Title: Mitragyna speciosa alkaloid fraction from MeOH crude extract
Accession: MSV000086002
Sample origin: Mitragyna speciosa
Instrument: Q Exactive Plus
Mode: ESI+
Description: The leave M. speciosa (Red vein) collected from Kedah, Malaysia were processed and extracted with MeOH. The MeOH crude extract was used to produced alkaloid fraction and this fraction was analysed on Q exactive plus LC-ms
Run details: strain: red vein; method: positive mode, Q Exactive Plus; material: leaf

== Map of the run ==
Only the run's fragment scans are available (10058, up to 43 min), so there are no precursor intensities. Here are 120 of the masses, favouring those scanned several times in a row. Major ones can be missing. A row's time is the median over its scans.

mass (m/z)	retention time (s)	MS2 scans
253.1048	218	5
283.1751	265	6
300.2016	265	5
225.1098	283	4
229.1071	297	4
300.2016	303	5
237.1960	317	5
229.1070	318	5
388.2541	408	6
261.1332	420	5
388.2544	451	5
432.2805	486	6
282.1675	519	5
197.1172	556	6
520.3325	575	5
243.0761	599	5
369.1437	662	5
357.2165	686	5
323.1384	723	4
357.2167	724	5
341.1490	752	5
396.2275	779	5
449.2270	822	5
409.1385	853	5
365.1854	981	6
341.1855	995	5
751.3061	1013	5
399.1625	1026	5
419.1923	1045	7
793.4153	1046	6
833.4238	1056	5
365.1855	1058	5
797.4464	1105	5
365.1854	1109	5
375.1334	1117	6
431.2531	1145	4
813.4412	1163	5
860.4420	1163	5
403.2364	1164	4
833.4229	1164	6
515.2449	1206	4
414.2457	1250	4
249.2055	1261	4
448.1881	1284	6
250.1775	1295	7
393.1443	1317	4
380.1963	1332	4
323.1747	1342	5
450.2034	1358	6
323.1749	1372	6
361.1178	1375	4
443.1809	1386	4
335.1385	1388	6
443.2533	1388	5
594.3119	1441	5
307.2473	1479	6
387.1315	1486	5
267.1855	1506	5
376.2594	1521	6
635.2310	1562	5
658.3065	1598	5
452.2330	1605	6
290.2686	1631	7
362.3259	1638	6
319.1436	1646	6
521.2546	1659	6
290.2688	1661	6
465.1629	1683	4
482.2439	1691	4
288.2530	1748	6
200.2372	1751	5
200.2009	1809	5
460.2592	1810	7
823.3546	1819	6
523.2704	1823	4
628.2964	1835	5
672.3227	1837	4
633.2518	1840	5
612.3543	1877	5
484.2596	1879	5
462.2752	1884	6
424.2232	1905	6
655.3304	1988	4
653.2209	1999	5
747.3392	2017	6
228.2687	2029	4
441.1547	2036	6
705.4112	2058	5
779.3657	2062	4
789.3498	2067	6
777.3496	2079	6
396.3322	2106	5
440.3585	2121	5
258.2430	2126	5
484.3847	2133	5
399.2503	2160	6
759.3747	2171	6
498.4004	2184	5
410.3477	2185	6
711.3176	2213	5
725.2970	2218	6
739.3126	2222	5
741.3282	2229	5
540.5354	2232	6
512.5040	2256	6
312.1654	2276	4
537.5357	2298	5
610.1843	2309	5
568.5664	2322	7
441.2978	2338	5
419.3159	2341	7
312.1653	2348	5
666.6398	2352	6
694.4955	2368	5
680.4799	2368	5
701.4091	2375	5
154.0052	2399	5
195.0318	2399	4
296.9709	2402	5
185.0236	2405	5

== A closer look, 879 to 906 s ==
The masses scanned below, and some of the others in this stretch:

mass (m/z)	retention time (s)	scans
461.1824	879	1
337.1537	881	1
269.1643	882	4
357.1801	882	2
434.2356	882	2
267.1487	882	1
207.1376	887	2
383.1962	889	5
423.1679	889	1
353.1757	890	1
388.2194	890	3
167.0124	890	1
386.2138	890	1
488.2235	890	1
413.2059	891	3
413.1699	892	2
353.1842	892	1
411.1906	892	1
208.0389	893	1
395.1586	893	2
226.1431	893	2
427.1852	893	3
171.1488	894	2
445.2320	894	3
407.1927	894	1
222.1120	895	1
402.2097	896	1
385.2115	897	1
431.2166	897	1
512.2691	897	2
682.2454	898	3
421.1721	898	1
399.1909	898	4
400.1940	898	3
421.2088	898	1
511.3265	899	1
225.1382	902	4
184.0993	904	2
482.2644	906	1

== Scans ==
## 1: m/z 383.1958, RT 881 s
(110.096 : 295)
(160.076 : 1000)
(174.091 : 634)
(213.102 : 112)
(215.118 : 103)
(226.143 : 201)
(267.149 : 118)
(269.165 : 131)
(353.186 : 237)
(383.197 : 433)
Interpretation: Ion formula C22H27N2O4+; adduct and structure open. Confidence 0.99.
Peak assignments: m/z 110.096 C7H12N+; m/z 160.076 C10H10NO+; m/z 174.091 C11H12NO+; m/z 213.102 C13H13N2O+; m/z 215.118 C13H15N2O+; m/z 226.143 C12H20NO3+; m/z 267.149 C17H19N2O+; m/z 269.165 C17H21N2O+; m/z 353.186 C21H25N2O3+; m/z 383.197 precursor

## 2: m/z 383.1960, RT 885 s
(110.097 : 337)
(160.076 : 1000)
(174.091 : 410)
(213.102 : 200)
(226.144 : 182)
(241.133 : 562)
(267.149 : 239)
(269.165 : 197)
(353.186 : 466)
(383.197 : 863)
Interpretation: Ion formula C22H27N2O4+; adduct and structure open. Confidence 1.00.
Peak assignments: m/z 110.097 C7H12N+; m/z 160.076 C10H10NO+; m/z 174.091 C11H12NO+; m/z 213.102 C13H13N2O+; m/z 226.144 C12H20NO3+; m/z 241.133 C15H17N2O+; m/z 267.149 C17H19N2O+; m/z 269.165 C17H21N2O+; m/z 353.186 C21H25N2O3+; m/z 383.197 precursor

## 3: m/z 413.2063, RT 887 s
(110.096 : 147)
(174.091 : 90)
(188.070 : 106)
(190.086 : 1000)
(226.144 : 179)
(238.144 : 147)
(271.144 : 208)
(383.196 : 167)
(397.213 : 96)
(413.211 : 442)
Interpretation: Ion C23H29N2O5+, likely [M+H]+ of C23H28N2O5; structure open. Confidence 0.96.
Peak assignments: m/z 110.096 C7H12N+; m/z 174.091 C11H12NO+; m/z 188.070 C11H10NO2+; m/z 190.086 C11H12NO2+; m/z 226.144 C12H20NO3+; m/z 238.144 C13H20NO3+; m/z 271.144 C16H19N2O2+; m/z 383.196 C22H27N2O4+; m/z 413.211 precursor

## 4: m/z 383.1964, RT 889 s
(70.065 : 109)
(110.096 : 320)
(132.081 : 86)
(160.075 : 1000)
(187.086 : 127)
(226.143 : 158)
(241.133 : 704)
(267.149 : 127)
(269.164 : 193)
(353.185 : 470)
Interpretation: Ion formula C22H27N2O4+; adduct and structure open. May be an in-source fragment. Confidence 1.00.
Peak assignments: m/z 70.065 C4H8N+; m/z 110.096 C7H12N+; m/z 132.081 C9H10N+; m/z 160.075 C10H10NO+; m/z 187.086 C11H11N2O+; m/z 226.143 C12H20NO3+; m/z 241.133 C15H17N2O+; m/z 267.149 C17H19N2O+; m/z 269.164 C17H21N2O+; m/z 353.185 C21H25N2O3+

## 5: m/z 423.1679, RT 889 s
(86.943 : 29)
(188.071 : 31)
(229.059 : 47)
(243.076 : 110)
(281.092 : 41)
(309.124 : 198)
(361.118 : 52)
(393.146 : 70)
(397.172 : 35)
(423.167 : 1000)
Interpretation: Likely Isorhynchophylline, CCC1CN2CCC3(C(=O)Nc4ccccc43)C2CC1C(=COC)C(=O)OC or a close isomer (C22H28N2O4, [M+K]+). Another ion of the same compound would help confirm this. Confidence 0.89.
Peak assignments: m/z 188.071 C11H10NO2+; m/z 229.059 C7H14KN2O4+; m/z 243.076 C13H11N2O3+; m/z 423.167 precursor

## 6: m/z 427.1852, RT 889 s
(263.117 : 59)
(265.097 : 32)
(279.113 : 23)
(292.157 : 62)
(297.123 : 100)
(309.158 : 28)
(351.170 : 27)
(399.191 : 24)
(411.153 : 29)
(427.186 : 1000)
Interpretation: Ion C23H27N2O6+, likely [M+H]+ of C23H26N2O6; structure open. Confidence 0.87.
Peak assignments: m/z 263.117 C17H15N2O+; m/z 265.097 C16H13N2O2+; m/z 279.113 C17H15N2O2+; m/z 292.157 C19H20N2O+•; m/z 297.123 C17H17N2O3+; m/z 309.158 C16H23NO5+•; m/z 351.170 C21H23N2O3+; m/z 399.191 C22H27N2O5+; m/z 411.153 C22H23N2O6+; m/z 427.186 precursor

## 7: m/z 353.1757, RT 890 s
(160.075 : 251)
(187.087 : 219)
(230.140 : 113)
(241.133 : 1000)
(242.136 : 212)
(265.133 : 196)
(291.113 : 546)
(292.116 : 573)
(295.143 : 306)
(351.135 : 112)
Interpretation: Unknown.

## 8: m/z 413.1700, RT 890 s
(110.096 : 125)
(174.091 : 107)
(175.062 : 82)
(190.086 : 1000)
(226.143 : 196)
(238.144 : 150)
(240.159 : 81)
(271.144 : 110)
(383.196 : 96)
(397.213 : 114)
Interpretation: Ion C22H25N2O6+, likely [M+H]+ of C22H24N2O6; structure open. Confidence 0.86.
Peak assignments: m/z 110.096 C7H12N+; m/z 174.091 C11H12NO+; m/z 190.086 C11H12NO2+; m/z 226.143 C12H20NO3+; m/z 238.144 C13H20NO3+; m/z 271.144 C16H19N2O2+

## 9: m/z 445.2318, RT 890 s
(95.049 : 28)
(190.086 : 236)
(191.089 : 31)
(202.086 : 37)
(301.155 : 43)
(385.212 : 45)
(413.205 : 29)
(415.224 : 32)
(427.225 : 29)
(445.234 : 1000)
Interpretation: Ion C24H33N2O6+, likely [M+H]+ of C24H32N2O6; structure open. Confidence 0.88.
Peak assignments: m/z 95.049 C6H7O+; m/z 190.086 C11H12NO2+; m/z 202.086 C12H12NO2+; m/z 301.155 C17H21N2O3+; m/z 385.212 C22H29N2O4+; m/z 413.205 C23H29N2O5+; m/z 415.224 C23H31N2O5+; m/z 427.225 C24H31N2O5+; m/z 445.234 precursor

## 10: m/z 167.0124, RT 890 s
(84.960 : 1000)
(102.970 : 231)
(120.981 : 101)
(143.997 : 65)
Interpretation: Likely inorganic or metal-containing ion. Confidence 0.80.

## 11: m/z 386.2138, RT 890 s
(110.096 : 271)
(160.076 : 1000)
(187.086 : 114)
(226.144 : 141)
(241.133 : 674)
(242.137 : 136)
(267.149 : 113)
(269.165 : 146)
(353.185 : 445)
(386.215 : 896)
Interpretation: Best ion formula, uncertain: C22H29N2O4+. The selected precursor is its M+1 isotope peak. Confidence 0.64.

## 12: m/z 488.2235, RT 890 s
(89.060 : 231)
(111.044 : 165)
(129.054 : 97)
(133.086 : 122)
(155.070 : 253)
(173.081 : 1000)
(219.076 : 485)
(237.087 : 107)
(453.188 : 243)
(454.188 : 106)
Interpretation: Tentative formulas, best first: C21H34N3O10+ 0.76. Under C21H34N3O10+: fragment formulas: 453.188 C21H29N2O9+, 237.087 C11H13N2O4+, 219.076 C11H11N2O3+, 173.081 C8H13O4+, 155.070 C8H11O3+, 133.086 C6H13O3+, 129.054 C6H9O3+, 111.044 C6H7O2+, 89.060 C4H9O2+. Mass differences fit H2O + NH3 to 453.188.

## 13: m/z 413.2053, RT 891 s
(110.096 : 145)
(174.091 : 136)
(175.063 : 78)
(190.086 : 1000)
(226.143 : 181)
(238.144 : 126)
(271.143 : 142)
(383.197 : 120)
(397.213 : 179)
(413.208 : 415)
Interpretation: Ion C23H29N2O5+, likely [M+H]+ of C23H28N2O5; structure open. Confidence 0.93.
Peak assignments: m/z 110.096 C7H12N+; m/z 174.091 C11H12NO+; m/z 190.086 C11H12NO2+; m/z 226.143 C12H20NO3+; m/z 238.144 C13H20NO3+; m/z 271.143 C16H19N2O2+; m/z 383.197 C22H27N2O4+; m/z 413.208 precursor

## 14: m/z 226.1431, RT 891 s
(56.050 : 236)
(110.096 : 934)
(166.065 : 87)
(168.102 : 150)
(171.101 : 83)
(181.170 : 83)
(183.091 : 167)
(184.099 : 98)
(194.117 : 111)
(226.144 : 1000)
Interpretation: Ion formula C12H20NO3+; adduct and structure open. May be an in-source fragment. Confidence 0.91.
Peak assignments: m/z 56.050 C3H6N+; m/z 110.096 C7H12N+; m/z 168.102 C9H14NO2+; m/z 171.101 C9H15O3+; m/z 194.117 C11H16NO2+; m/z 226.144 precursor

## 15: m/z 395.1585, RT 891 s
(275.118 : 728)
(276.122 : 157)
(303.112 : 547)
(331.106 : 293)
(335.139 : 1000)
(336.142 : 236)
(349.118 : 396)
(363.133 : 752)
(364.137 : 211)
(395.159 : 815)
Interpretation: Ion C22H23N2O5+, likely [M+H]+ of C22H22N2O5; structure open. Confidence 0.86.
Peak assignments: m/z 275.118 C18H15N2O+; m/z 303.112 C19H15N2O2+; m/z 331.106 C20H15N2O3+; m/z 335.139 C20H19N2O3+; m/z 349.118 C20H17N2O4+; m/z 363.133 C21H19N2O4+; m/z 395.159 precursor

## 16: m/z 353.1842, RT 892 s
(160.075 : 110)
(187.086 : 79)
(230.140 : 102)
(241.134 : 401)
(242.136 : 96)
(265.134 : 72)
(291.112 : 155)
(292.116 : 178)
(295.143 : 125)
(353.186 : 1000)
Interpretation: Unassigned.

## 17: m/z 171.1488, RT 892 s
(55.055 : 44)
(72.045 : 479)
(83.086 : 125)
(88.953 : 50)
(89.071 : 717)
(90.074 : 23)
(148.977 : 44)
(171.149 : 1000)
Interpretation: Ion C9H19N2O+, likely [M+H]+ of C9H18N2O; structure open. Confidence 0.89.
Peak assignments: m/z 55.055 C4H7+; m/z 72.045 C3H6NO+; m/z 83.086 C6H11+; m/z 89.071 C3H9N2O+; m/z 171.149 precursor
Ranked candidates for C9H18N2O [M+H]+: 3-Cyclohexyl-1,1-dimethylurea, CN(C)C(=O)NC1CCCCC1, p=0.14; something else, p=0.86

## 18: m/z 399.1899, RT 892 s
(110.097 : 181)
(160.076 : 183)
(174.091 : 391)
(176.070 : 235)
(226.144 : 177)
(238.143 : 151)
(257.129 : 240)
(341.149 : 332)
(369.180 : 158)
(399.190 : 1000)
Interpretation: Ion C22H27N2O5+, likely [M+H]+ of C22H26N2O5; structure open. Confidence 0.95.
Peak assignments: m/z 110.097 C7H12N+; m/z 160.076 C10H10NO+; m/z 174.091 C11H12NO+; m/z 176.070 C10H10NO2+; m/z 226.144 C12H20NO3+; m/z 238.143 C13H20NO3+; m/z 257.129 C15H17N2O2+; m/z 341.149 C19H21N2O4+; m/z 369.180 C21H25N2O4+; m/z 399.190 precursor

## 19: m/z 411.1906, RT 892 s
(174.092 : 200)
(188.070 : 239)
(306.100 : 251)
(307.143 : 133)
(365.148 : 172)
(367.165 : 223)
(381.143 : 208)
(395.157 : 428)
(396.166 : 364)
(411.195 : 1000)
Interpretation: Mass differences fit C2H6O to 365.148.

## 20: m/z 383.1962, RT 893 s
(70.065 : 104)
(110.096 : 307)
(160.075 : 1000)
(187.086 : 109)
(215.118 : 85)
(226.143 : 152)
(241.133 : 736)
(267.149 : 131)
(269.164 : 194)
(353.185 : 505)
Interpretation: Ion formula C22H27N2O4+; adduct and structure open. May be an in-source fragment. Confidence 1.00.
Peak assignments: m/z 70.065 C4H8N+; m/z 110.096 C7H12N+; m/z 160.075 C10H10NO+; m/z 187.086 C11H11N2O+; m/z 215.118 C13H15N2O+; m/z 226.143 C12H20NO3+; m/z 241.133 C15H17N2O+; m/z 267.149 C17H19N2O+; m/z 269.164 C17H21N2O+; m/z 353.185 C21H25N2O3+

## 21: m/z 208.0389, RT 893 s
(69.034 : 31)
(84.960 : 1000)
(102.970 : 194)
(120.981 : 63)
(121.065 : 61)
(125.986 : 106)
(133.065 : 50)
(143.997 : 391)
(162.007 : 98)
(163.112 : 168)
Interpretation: Reads as calcium adduct ion (CaC7H10N3O2+). Confidence 0.80.

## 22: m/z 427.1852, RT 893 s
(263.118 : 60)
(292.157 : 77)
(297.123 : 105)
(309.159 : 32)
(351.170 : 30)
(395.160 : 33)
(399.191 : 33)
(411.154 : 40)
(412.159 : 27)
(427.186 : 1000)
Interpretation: Ion C23H27N2O6+, likely [M+H]+ of C23H26N2O6; structure open. Confidence 0.87.
Peak assignments: m/z 263.118 C17H15N2O+; m/z 292.157 C19H20N2O+•; m/z 297.123 C17H17N2O3+; m/z 309.159 C19H21N2O2+; m/z 351.170 C21H23N2O3+; m/z 395.160 C22H23N2O5+; m/z 399.191 C22H27N2O5+; m/z 411.154 C22H23N2O6+; m/z 427.186 precursor

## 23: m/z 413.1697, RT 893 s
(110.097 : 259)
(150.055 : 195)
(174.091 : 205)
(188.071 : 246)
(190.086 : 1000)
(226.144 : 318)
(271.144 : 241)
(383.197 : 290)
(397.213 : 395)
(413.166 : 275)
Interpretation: Ion C22H25N2O6+, likely [M+H]+ of C22H24N2O6; structure open. Confidence 0.85.
Peak assignments: m/z 110.097 C7H12N+; m/z 150.055 C8H8NO2+; m/z 174.091 C11H12NO+; m/z 188.071 C11H10NO2+; m/z 190.086 C11H12NO2+; m/z 226.144 C12H20NO3+; m/z 271.144 C16H19N2O2+; m/z 413.166 precursor

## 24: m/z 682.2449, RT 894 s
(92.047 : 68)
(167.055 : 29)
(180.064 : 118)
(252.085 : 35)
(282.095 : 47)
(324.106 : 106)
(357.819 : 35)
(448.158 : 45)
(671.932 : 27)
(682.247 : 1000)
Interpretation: Tentative formulas, best first: C33H41NNaO13+ 0.12.

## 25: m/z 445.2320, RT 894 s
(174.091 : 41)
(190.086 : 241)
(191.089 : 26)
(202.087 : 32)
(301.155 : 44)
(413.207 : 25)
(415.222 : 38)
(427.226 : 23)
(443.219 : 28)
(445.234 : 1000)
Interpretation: Ion C24H33N2O6+, likely [M+H]+ of C24H32N2O6; structure open. Confidence 0.89.
Peak assignments: m/z 174.091 C11H12NO+; m/z 190.086 C11H12NO2+; m/z 202.087 C12H12NO2+; m/z 301.155 C17H21N2O3+; m/z 413.207 C23H29N2O5+; m/z 415.222 C23H31N2O5+; m/z 445.234 precursor

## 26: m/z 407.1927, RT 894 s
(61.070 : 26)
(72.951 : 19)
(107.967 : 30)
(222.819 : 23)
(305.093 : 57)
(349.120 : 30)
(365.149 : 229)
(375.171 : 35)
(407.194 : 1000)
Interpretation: Likely Isorhynchophylline, CCC1CN2CCC3(C(=O)Nc4ccccc43)C2CC1C(=COC)C(=O)OC or a close isomer (C22H28N2O4, [M+Na]+). Another ion of the same compound would help confirm this. Confidence 0.89.
Peak assignments: m/z 365.149 C19H22N2NaO4+; m/z 407.194 precursor

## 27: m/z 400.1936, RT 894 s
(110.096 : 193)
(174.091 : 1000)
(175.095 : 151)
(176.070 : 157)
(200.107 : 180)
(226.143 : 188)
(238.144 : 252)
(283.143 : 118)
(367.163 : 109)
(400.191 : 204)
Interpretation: Ion C22H27N2O5+, likely [M+H]+ of C22H26N2O5; structure open. The selected precursor is its M+1 isotope peak. Confidence 0.83.

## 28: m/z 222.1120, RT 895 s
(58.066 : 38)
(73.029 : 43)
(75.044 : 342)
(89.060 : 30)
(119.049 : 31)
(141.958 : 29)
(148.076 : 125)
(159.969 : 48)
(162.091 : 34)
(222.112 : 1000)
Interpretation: Ion formula C12H16NO3+; adduct and structure open. Confidence 0.98.
Peak assignments: m/z 58.066 C3H8N+; m/z 73.029 C3H5O2+; m/z 75.044 C3H7O2+; m/z 119.049 C8H7O+; m/z 148.076 C9H10NO+; m/z 162.091 C10H12NO+; m/z 222.112 precursor

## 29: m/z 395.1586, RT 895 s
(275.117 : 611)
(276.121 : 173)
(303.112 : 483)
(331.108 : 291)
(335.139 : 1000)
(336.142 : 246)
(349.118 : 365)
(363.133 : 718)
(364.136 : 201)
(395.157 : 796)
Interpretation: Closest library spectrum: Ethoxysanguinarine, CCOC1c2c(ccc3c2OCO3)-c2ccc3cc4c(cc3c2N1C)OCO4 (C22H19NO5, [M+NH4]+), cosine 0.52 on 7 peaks; too weak to name it. Mass differences fit CH4O to 363.133, C2H6O to 349.118, C2H4O2 to 335.139.

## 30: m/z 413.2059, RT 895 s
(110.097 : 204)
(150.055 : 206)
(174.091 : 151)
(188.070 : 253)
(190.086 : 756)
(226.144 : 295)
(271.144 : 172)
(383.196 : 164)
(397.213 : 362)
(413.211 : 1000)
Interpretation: Tentative formulas, best first: C23H29N2O5+ 0.14. Mass differences fit CH2O to 383.196. By mass alone: 110.097 C7H12N+.

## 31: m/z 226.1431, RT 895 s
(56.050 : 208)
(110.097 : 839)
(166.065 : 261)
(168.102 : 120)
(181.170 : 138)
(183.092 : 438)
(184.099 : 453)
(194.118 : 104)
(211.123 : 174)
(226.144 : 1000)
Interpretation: Ion formula C12H20NO3+; adduct and structure open. May be an in-source fragment.

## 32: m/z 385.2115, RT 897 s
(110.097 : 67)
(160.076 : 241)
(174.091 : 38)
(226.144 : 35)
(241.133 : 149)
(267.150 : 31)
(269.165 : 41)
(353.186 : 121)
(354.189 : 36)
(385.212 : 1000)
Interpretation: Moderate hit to Isorhynchophylline, CCC1CN2CCC3(C(=O)Nc4ccccc43)C2CC1C(=COC)C(=O)OC; C22H28N2O4 as [M+H]+. The formula is firmer than the structure. Compound class: Organoheterocyclic compounds > Indolizidines.
Peak assignments: m/z 110.097 C7H12N+; m/z 160.076 C10H10NO+; m/z 226.144 C12H20NO3+; m/z 241.133 C15H17N2O+; m/z 267.150 C17H19N2O+; m/z 269.165 C17H21N2O+; m/z 353.186 C21H25N2O3+; m/z 385.212 precursor

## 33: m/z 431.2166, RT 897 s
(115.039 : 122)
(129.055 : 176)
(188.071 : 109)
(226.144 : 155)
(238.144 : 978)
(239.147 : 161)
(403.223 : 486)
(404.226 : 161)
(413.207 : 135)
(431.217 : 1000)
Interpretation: Ion C23H31N2O6+, likely [M+H]+ of C23H30N2O6; structure open. Confidence 0.98.
Peak assignments: m/z 115.039 C5H7O3+; m/z 129.055 C6H9O3+; m/z 188.071 C11H10NO2+; m/z 226.144 C12H20NO3+; m/z 238.144 C13H20NO3+; m/z 403.223 C22H31N2O5+; m/z 413.207 C23H29N2O5+; m/z 431.217 precursor

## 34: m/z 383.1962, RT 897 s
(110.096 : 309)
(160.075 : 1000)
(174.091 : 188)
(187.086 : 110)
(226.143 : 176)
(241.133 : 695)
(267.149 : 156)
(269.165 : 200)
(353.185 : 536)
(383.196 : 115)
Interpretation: Ion formula C22H27N2O4+; adduct and structure open. May be an in-source fragment. Confidence 1.00.
Peak assignments: m/z 110.096 C7H12N+; m/z 160.075 C10H10NO+; m/z 174.091 C11H12NO+; m/z 187.086 C11H11N2O+; m/z 226.143 C12H20NO3+; m/z 241.133 C15H17N2O+; m/z 267.149 C17H19N2O+; m/z 269.165 C17H21N2O+; m/z 353.185 C21H25N2O3+; m/z 383.196 precursor

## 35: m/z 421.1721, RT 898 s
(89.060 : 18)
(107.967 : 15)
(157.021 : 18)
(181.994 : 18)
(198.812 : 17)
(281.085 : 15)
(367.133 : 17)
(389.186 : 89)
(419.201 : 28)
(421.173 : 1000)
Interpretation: Best ion formula, uncertain: C22H26N2NaO5+. Another ion of the same compound would help confirm this.

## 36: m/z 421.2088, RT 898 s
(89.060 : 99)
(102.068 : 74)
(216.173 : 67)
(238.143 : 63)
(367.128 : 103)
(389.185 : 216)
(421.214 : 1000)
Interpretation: Best ion formula, uncertain: C23H30N2NaO4+. Confidence 0.60.
Peak assignments: m/z 216.173 C13H23NNa+; m/z 389.185 C22H26N2NaO3+; m/z 421.214 precursor

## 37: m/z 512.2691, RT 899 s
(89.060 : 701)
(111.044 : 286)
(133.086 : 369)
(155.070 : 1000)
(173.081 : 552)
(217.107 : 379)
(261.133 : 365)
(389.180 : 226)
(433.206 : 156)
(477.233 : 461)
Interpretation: Best ion formula, uncertain: C22H42NO12+. Confidence 0.55.
Peak assignments: m/z 89.060 C4H9O2+; m/z 111.044 C6H7O2+; m/z 133.086 C6H13O3+; m/z 155.070 C8H11O3+; m/z 173.081 C8H13O4+; m/z 217.107 C10H17O5+; m/z 261.133 C12H21O6+; m/z 433.206 C20H33O10+; m/z 477.233 C22H37O11+
Ranked candidates for C22H38O12 [M+NH4]+: O=C(CCCCC(=O)OCCOC(=O)CCCCC(=O)OCCOCCO)OCCOCCO (in silico), p=0.15; something else, p=0.85

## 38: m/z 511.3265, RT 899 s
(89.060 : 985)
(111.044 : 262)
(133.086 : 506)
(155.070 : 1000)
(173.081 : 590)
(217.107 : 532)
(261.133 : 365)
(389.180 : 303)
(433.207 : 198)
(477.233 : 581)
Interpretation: Best ion formula, uncertain: C28H47O8+. Confidence 0.63.
Peak assignments: m/z 111.044 C6H7O2+; m/z 155.070 C8H11O3+; m/z 173.081 C8H13O4+; m/z 217.107 C10H17O5+; m/z 261.133 C12H21O6+
Ranked candidates for C28H46O8 [M+H]+: CCCCCCCCc1ccc(OCCOCCOCCOCCOC(=O)CCCCC(=O)O)cc1, p=0.10; something else, p=0.90

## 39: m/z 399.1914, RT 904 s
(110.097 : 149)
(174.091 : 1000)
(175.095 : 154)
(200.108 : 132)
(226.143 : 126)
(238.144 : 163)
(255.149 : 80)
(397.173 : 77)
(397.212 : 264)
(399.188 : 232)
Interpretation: Ion C22H27N2O5+, likely [M+H]+ of C22H26N2O5; structure open. Confidence 0.88.
Peak assignments: m/z 110.097 C7H12N+; m/z 174.091 C11H12NO+; m/z 200.108 C13H14NO+; m/z 226.143 C12H20NO3+; m/z 238.144 C13H20NO3+; m/z 255.149 C16H19N2O+; m/z 399.188 precursor

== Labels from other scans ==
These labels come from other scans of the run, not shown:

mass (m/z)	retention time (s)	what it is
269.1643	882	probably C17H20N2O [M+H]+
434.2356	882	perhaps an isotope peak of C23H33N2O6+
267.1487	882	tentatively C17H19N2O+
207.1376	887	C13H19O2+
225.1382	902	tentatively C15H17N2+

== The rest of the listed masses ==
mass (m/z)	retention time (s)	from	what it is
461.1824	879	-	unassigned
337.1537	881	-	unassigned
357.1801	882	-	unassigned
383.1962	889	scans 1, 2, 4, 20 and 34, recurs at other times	C22H27N2O4+ (perhaps background, or a peak's tail)
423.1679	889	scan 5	likely Isorhynchophylline or an isomer, C22H28N2O4 [M+K]+
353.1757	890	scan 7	unassigned
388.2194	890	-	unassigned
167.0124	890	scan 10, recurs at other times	probably an inorganic or metal-containing ion (perhaps background, or a peak's tail)
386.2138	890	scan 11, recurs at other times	perhaps an isotope peak of C22H29N2O4+ (perhaps background, or a peak's tail)
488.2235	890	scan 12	unassigned
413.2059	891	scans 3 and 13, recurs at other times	probably C23H28N2O5 [M+H]+ (perhaps background, or a peak's tail)
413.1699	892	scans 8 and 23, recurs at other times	probably C22H24N2O6 [M+H]+ (perhaps background, or a peak's tail)
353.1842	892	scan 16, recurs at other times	unassigned (perhaps background, or a peak's tail)
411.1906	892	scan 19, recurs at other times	unassigned (perhaps background, or a peak's tail)
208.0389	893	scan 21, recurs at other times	probably a calcium adduct ion (perhaps background, or a peak's tail)
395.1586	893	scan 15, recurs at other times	probably C22H22N2O5 [M+H]+ (perhaps background, or a peak's tail)
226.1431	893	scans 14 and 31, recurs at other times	C12H20NO3+ (perhaps background, or a peak's tail)
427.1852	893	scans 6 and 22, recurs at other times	probably C23H26N2O6 [M+H]+ (perhaps background, or a peak's tail)
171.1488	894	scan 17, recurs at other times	probably C9H18N2O [M+H]+ (perhaps background, or a peak's tail)
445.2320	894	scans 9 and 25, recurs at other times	probably C24H32N2O6 [M+H]+ (perhaps background, or a peak's tail)
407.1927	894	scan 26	likely Isorhynchophylline or an isomer, C22H28N2O4 [M+Na]+
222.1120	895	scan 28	C12H16NO3+
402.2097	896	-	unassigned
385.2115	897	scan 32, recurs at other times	tentatively Isorhynchophylline or an isomer, C22H28N2O4 [M+H]+ (perhaps background, or a peak's tail)
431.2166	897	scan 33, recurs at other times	probably C23H30N2O6 [M+H]+ (perhaps background, or a peak's tail)
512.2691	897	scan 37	tentatively C22H42NO12+, in a PEG-type series, so probably a contaminant
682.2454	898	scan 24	unassigned
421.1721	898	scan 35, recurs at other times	tentatively C22H26N2NaO5+ (perhaps background, or a peak's tail)
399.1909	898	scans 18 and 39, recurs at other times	probably C22H26N2O5 [M+H]+ (perhaps background, or a peak's tail)
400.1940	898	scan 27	perhaps an isotope peak of C22H27N2O5+
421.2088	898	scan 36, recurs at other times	tentatively C23H30N2NaO4+ (perhaps background, or a peak's tail)
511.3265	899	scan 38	tentatively C28H47O8+
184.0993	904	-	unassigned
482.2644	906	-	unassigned